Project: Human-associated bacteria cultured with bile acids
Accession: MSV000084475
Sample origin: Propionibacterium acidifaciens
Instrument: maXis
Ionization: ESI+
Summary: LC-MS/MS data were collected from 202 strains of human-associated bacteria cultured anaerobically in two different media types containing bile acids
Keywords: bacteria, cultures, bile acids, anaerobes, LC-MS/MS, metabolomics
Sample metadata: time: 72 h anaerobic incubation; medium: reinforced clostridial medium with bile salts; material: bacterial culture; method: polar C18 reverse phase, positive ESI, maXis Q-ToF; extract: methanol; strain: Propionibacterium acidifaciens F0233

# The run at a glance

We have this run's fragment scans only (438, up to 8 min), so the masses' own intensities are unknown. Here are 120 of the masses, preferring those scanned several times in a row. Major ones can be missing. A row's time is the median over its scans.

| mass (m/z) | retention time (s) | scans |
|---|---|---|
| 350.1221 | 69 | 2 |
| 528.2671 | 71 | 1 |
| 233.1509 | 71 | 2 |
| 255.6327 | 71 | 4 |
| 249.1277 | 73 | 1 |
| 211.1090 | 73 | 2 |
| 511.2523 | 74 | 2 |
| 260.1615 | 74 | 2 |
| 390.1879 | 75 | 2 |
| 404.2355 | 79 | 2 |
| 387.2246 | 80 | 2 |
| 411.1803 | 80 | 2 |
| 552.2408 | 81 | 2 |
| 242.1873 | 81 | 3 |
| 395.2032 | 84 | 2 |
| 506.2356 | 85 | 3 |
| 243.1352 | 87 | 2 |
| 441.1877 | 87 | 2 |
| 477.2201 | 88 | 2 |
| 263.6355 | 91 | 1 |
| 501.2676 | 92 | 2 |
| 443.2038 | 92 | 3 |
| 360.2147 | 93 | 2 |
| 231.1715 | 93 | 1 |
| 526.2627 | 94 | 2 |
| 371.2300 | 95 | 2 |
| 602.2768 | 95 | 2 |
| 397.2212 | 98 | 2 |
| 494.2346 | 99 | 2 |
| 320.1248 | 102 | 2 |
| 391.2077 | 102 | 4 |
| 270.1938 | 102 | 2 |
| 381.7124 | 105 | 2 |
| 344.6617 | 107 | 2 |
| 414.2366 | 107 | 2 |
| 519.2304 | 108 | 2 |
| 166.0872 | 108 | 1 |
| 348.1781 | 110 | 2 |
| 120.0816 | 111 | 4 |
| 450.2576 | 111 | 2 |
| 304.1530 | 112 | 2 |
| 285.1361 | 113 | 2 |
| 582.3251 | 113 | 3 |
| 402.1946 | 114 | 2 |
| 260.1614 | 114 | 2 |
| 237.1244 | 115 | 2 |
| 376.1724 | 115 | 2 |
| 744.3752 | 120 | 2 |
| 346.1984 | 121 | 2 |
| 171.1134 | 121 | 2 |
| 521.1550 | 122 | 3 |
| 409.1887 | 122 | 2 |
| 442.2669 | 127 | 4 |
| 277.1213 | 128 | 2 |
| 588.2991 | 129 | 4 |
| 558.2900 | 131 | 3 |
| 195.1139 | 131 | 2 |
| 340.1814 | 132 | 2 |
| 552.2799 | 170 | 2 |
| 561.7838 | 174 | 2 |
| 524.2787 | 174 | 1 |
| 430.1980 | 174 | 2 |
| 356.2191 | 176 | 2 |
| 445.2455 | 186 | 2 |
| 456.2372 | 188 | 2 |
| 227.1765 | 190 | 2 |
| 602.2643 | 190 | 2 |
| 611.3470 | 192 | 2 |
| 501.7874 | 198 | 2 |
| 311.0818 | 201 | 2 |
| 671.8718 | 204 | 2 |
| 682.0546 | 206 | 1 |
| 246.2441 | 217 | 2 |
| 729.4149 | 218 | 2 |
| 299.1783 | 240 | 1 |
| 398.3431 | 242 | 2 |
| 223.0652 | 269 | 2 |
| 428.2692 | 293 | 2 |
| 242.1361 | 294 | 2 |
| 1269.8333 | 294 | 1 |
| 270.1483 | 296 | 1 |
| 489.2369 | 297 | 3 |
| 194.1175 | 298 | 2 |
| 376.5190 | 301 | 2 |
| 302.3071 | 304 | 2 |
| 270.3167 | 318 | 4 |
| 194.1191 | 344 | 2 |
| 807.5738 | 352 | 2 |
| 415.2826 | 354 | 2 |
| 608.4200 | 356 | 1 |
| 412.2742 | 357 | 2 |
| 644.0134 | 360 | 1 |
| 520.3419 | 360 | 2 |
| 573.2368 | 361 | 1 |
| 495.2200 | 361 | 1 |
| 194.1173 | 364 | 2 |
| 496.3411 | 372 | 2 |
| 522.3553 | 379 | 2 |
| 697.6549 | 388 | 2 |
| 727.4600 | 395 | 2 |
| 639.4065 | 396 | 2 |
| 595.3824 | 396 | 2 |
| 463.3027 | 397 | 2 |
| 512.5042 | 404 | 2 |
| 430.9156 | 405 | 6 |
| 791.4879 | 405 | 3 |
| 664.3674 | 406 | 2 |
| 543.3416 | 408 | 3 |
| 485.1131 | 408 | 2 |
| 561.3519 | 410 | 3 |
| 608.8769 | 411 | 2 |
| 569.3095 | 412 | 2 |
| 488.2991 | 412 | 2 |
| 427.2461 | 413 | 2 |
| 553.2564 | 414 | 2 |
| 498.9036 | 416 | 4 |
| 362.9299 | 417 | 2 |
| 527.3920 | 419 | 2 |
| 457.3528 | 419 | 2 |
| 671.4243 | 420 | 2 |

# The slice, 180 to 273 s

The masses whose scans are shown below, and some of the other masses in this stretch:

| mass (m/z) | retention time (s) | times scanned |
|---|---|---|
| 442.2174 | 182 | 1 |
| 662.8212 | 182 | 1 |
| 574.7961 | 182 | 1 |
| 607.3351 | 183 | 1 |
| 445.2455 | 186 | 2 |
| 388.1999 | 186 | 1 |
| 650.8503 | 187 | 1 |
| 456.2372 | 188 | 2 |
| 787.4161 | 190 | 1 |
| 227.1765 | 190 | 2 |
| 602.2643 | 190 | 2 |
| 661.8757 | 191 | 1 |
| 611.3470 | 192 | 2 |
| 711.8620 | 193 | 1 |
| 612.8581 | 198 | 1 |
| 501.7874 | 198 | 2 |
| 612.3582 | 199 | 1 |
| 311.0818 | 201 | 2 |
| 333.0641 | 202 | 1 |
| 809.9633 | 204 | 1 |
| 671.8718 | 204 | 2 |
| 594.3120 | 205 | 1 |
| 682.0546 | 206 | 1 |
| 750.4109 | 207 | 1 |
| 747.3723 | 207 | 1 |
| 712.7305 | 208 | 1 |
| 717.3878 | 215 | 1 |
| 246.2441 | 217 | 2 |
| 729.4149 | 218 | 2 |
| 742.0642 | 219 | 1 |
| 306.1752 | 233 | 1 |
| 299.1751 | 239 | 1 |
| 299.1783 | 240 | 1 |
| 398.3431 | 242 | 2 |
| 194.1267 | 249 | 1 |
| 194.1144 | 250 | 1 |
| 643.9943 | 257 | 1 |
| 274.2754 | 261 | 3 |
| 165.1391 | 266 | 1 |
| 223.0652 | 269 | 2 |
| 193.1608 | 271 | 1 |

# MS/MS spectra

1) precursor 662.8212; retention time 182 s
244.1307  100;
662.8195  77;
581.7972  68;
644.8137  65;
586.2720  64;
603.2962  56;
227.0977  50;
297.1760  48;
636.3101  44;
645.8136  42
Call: Neutral losses: H2O to 644.8137.

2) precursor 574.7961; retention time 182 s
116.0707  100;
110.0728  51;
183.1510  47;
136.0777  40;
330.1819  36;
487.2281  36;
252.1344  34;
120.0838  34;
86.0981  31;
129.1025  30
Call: Low-mass fragments fit 116.0707 C5H10NO2+.

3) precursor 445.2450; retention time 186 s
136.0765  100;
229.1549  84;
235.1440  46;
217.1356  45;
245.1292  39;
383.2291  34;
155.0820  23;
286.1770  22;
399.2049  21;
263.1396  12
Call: Neutral losses: C2H6O to 399.2049. Low-mass fragments fit 136.0765 C8H10NO+.

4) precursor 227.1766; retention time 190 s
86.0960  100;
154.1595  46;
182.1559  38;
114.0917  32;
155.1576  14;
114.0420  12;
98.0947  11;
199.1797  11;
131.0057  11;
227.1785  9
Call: Ion formula C12H23N2O2+; adduct and structure open. Estimated probability 0.96. Class: Carboxylic acids and derivatives. This scan alone may not settle the call.
Peak assignments:
m/z 227.1785 C12H23N2O2+ precursor
m/z 182.1559 C11H20NO+ (CH3NO lost)
m/z 154.1595 C10H20N+ (C2H3NO2 lost)
m/z 114.0917 C6H12NO+ (C6H11NO lost)
m/z 86.0960 C5H12N+ (C7H11NO2 lost)

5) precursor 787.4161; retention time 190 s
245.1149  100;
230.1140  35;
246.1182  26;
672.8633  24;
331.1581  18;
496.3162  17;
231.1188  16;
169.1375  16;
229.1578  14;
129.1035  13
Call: Low-mass fragments fit 129.1035 C6H13N2O+.

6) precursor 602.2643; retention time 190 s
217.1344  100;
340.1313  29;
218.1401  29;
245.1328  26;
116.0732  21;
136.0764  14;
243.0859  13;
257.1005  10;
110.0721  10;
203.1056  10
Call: Ion C29H40N5O7S+, likely [M+H]+ of C29H39N5O7S; structure open. This scan alone may not settle the call. Estimated probability 0.91.
Chance of each structure for C29H39N5O7S [M+H]+:
CSCCC(NC(=O)C1CCC(=O)N1)C(=O)N1CCCC1C(=O)NC(Cc1ccccc1)C(=O)N1CCCC1C(=O)O (in silico) 0.20
not listed 0.80
Peak assignments:
m/z 257.1005 C16H17OS+
m/z 243.0859 C15H15OS+
m/z 217.1344 C13H17N2O+
m/z 136.0764 C8H10NO+
m/z 110.0721 C5H8N3+

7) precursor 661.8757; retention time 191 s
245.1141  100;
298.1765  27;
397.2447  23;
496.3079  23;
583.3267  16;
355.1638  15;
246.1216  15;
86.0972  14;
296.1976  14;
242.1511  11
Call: Low-mass fragments fit 86.0972 C5H12N+.

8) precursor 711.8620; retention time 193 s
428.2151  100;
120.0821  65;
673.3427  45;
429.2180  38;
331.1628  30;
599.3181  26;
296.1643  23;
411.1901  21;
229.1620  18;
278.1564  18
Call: Low-mass fragments fit 120.0821 C8H10N+.

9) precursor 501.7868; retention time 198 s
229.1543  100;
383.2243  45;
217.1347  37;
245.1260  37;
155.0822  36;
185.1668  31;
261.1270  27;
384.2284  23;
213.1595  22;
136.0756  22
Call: No annotation.

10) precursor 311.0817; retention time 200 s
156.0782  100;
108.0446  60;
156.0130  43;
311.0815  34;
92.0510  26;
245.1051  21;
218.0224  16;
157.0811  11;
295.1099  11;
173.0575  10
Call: Likely Sulfadimethoxine, COc1cc(NS(=O)(=O)c2ccc(N)cc2)nc(OC)n1 (C12H14N4O4S, [M+H]+). Estimated probability 0.78. Class: Benzene and substituted derivatives.
Chance of each structure for C12H14N4O4S [M+H]+:
Sulfadimethoxine, COc1cc(NS(=O)(=O)c2ccc(N)cc2)nc(OC)n1 0.78
sulphamoprine, COc1cc(OC)nc(NS(=O)(=O)c2ccc(N)cc2)n1 0.09
Sulfadoxine, COc1ncnc(NS(=O)(=O)c2ccc(N)cc2)c1OC 0.05
not listed 0.08
Peak assignments:
m/z 311.0815 C12H15N4O4S+ precursor
m/z 245.1051 C12H13N4O2+ (H2O2S lost)
m/z 173.0575 C6H9N2O4+ (C6H6N2S lost)
m/z 156.0782 C6H10N3O2+ from *Nc1cc(OC)nc(OC)n1
m/z 156.0130 C6H6NO2S+ from *S(=O)(=O)c1ccc(N)cc1
m/z 108.0446 C6H6NO+

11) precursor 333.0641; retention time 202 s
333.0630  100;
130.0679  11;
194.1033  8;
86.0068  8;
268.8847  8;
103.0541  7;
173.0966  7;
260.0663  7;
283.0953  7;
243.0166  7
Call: Elutes with scan 10, and together they fit one molecule, C12H14N4O4S, as [M+H]+ there and [M+Na]+ here. That would make the ion C12H14N4NaO4S+.

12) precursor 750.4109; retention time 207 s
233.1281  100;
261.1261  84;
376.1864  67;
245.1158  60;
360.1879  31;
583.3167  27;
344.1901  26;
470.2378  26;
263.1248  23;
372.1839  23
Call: Not annotated.

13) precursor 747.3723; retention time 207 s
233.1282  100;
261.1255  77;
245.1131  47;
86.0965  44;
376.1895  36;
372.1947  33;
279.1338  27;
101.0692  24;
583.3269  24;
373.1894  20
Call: Ion C39H51N6O9+, likely [M+H]+ of C39H50N6O9; structure open. This scan alone may not settle the call. Estimated probability 0.76.
Peak assignments:
m/z 376.1895 C19H26N3O5+
m/z 372.1947 C20H26N3O4+
m/z 261.1255 C14H17N2O3+
m/z 86.0965 C5H12N+

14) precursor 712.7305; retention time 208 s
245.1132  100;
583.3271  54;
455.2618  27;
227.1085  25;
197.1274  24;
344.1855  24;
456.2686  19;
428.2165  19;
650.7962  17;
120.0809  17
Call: Low-mass fragments fit 120.0809 C8H10N+.

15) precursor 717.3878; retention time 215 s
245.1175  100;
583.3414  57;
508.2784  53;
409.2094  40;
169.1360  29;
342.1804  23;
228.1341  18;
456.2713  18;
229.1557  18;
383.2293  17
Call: No annotation.

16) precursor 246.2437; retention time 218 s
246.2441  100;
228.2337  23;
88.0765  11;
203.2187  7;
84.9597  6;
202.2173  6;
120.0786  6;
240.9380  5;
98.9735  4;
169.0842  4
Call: Ion formula probably C14H32NO2+.

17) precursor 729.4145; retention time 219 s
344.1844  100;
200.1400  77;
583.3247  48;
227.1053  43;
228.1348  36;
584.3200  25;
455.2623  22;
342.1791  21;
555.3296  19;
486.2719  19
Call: Unknown.

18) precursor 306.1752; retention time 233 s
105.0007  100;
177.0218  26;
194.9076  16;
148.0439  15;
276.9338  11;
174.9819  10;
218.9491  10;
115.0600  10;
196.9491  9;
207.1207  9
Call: Ion formula probably C14H28NO4S+. This scan alone may not settle the call. Estimated probability 0.65.
Peak assignments:
m/z 207.1207 C13H19S+
m/z 177.0218 C6H9O4S+ (C8H19N lost)
m/z 148.0439 C5H10NO2S+ (C9H18O2 lost)
m/z 105.0007 C3H5O2S+

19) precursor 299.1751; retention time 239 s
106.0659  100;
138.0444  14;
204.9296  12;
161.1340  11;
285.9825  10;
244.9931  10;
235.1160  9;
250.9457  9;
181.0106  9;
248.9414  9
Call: Ion formula probably C18H23N2O2+. Estimated probability 0.57.
Peak assignments:
m/z 161.1340 C12H17+ (C6H6N2O2 lost)
m/z 106.0659 C7H8N+ (C11H15NO2 lost)

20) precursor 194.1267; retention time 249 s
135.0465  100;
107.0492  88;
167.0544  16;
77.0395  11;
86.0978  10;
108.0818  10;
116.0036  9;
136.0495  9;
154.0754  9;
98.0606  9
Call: Low-mass fragments fit 86.0978 C5H12N+.

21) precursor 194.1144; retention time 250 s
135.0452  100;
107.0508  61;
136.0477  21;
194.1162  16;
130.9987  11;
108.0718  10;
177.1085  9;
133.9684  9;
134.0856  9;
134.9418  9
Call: Unknown.

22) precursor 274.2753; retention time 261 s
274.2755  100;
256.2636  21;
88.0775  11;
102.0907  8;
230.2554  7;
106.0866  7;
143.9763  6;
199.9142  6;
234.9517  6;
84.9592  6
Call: Ion formula probably C16H36NO2+.

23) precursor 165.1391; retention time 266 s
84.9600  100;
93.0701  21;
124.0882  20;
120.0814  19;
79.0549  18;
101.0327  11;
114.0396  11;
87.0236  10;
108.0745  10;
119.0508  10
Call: Neutral losses: C2H7N to 120.0814. Low-mass fragments fit 120.0814 C8H10N+, 93.0701 C7H9+, 79.0549 C6H7+.

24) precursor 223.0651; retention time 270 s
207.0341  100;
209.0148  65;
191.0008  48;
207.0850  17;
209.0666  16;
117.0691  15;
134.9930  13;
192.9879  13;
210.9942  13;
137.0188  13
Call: Ion formula probably C9H19S3+. Some main peaks are unassigned, so the spectrum may be mixed.

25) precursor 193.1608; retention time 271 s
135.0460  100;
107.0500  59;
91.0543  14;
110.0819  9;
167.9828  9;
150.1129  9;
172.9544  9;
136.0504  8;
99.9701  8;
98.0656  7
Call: Low-mass fragments fit 107.0500 C7H7O+.

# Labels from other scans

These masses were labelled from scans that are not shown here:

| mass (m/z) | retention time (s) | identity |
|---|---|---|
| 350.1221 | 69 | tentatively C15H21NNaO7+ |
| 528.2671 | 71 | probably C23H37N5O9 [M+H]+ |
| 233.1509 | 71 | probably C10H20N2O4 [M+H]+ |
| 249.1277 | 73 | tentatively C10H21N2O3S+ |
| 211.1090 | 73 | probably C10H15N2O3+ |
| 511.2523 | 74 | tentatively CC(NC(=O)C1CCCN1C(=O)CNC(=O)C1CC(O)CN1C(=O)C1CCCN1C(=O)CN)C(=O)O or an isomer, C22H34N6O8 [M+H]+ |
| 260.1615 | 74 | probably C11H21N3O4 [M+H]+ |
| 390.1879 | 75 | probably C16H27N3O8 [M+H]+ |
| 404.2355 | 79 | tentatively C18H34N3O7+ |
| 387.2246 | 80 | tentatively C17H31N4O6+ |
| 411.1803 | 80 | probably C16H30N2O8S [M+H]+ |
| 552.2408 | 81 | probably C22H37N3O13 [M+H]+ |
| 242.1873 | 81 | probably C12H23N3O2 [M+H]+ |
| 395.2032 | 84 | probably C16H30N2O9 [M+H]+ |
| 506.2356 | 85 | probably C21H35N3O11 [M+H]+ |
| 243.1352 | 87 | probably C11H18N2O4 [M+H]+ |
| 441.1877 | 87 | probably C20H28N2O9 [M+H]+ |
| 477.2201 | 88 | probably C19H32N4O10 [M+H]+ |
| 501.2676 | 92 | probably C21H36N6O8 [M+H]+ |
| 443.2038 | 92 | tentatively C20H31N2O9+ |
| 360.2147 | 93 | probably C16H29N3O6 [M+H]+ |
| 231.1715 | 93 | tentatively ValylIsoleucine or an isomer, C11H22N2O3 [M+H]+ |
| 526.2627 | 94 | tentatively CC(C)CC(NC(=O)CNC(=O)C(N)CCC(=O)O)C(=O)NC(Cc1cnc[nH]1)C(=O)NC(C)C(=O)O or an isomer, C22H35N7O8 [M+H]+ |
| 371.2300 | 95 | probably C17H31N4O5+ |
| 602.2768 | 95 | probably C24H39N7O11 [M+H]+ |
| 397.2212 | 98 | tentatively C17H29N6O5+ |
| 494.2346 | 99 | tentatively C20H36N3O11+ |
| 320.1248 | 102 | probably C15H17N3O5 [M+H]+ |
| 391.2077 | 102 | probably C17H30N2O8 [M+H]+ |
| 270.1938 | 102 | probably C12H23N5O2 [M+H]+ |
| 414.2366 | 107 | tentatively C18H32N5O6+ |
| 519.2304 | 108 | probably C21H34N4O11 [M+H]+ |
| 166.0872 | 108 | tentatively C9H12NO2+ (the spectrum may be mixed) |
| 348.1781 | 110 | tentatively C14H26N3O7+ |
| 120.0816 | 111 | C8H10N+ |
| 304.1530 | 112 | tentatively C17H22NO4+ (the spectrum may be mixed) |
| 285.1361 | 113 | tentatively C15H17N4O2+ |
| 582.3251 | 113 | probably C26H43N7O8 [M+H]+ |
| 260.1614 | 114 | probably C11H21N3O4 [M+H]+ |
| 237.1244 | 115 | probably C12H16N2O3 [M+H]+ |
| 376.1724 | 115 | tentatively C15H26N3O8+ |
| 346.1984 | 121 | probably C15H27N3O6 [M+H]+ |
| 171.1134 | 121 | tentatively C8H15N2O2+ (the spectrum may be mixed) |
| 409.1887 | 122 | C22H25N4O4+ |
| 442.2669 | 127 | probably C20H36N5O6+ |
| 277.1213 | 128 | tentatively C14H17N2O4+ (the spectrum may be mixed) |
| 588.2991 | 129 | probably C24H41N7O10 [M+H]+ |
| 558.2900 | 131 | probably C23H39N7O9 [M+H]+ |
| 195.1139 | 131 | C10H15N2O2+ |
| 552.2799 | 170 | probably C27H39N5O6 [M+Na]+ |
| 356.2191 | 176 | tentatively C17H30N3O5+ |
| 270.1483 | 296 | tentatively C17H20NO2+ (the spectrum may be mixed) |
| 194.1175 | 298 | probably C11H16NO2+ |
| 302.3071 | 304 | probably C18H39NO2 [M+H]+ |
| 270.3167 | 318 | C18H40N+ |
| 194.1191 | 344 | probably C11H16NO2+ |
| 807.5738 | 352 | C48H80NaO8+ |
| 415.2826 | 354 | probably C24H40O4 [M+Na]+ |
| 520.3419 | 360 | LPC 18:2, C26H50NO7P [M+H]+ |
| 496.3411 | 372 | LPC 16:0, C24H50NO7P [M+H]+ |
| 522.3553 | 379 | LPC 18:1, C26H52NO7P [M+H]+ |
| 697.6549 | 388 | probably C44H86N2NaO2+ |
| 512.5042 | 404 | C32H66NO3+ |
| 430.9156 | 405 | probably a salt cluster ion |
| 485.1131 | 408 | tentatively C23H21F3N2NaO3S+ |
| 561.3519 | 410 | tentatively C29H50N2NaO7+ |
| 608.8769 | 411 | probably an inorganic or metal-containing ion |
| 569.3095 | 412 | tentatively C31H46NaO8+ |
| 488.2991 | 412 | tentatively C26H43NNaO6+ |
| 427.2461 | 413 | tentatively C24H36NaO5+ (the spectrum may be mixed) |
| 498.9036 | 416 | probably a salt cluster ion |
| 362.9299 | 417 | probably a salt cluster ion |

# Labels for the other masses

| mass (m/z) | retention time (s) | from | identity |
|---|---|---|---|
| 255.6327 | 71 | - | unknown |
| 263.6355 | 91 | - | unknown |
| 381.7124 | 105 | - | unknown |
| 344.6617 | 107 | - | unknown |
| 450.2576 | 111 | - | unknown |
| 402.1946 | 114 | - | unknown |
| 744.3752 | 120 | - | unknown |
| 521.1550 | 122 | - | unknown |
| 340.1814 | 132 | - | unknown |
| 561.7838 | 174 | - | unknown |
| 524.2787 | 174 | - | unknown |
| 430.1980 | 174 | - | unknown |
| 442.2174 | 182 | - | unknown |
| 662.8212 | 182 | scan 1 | unknown |
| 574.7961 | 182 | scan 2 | unknown |
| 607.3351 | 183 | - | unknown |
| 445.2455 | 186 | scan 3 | unknown |
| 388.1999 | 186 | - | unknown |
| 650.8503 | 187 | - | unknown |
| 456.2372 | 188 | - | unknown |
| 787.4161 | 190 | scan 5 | unknown |
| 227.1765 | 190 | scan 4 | probably C12H23N2O2+ |
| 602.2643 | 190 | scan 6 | probably C29H39N5O7S [M+H]+ |
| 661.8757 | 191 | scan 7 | unknown |
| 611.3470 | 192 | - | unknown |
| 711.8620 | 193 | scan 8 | unknown |
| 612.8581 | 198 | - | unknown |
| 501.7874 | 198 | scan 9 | unknown |
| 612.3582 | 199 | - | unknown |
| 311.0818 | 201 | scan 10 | likely Sulfadimethoxine, C12H14N4O4S [M+H]+, often an added standard |
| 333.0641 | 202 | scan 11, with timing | probably [M+Na]+ of the molecule that gives 311.0818 (likely Sulfadimethoxine), often an added standard |
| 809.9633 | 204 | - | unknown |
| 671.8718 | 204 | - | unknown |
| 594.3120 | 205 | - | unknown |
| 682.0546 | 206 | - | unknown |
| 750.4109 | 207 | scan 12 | unknown |
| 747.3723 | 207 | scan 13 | probably C39H50N6O9 [M+H]+ |
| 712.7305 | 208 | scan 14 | unknown |
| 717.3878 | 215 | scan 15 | unknown |
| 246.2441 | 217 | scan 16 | tentatively C14H32NO2+ |
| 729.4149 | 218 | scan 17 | unknown |
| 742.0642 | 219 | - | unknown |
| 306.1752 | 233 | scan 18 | tentatively C14H28NO4S+ |
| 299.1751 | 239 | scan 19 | tentatively C18H23N2O2+ |
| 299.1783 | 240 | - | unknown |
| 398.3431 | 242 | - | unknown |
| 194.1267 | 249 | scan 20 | unknown |
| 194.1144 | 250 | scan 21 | unknown |
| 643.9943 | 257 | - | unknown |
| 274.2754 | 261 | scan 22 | tentatively C16H36NO2+ |
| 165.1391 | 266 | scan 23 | unknown |
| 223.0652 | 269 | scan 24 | tentatively C9H19S3+ (the spectrum may be mixed) |
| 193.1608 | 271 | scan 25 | unknown |
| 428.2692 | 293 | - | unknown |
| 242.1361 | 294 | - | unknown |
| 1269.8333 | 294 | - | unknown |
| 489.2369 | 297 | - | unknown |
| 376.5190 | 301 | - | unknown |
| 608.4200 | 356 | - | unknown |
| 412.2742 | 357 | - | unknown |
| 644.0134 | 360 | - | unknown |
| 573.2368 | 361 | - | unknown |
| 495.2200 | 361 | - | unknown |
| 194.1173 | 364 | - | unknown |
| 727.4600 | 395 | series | probably a PEG-type polymer or detergent, one of a series with steps of C2H4O |
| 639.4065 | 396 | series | probably a PEG-type polymer or detergent, one of a series with steps of C2H4O |
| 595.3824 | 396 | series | probably a PEG-type polymer or detergent, one of a series with steps of C2H4O |
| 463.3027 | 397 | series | probably a PEG-type polymer or detergent, one of a series with steps of C2H4O |
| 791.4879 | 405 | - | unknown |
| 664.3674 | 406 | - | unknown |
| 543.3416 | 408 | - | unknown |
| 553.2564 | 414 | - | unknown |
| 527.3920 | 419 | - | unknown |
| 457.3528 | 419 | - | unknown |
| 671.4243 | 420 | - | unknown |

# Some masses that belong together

- At 201 s, 2 masses probably come from one molecule, likely Sulfadimethoxine (C12H14N4O4S), often an added standard: 311.0818 [M+H]+ and 333.0641 [M+Na]+.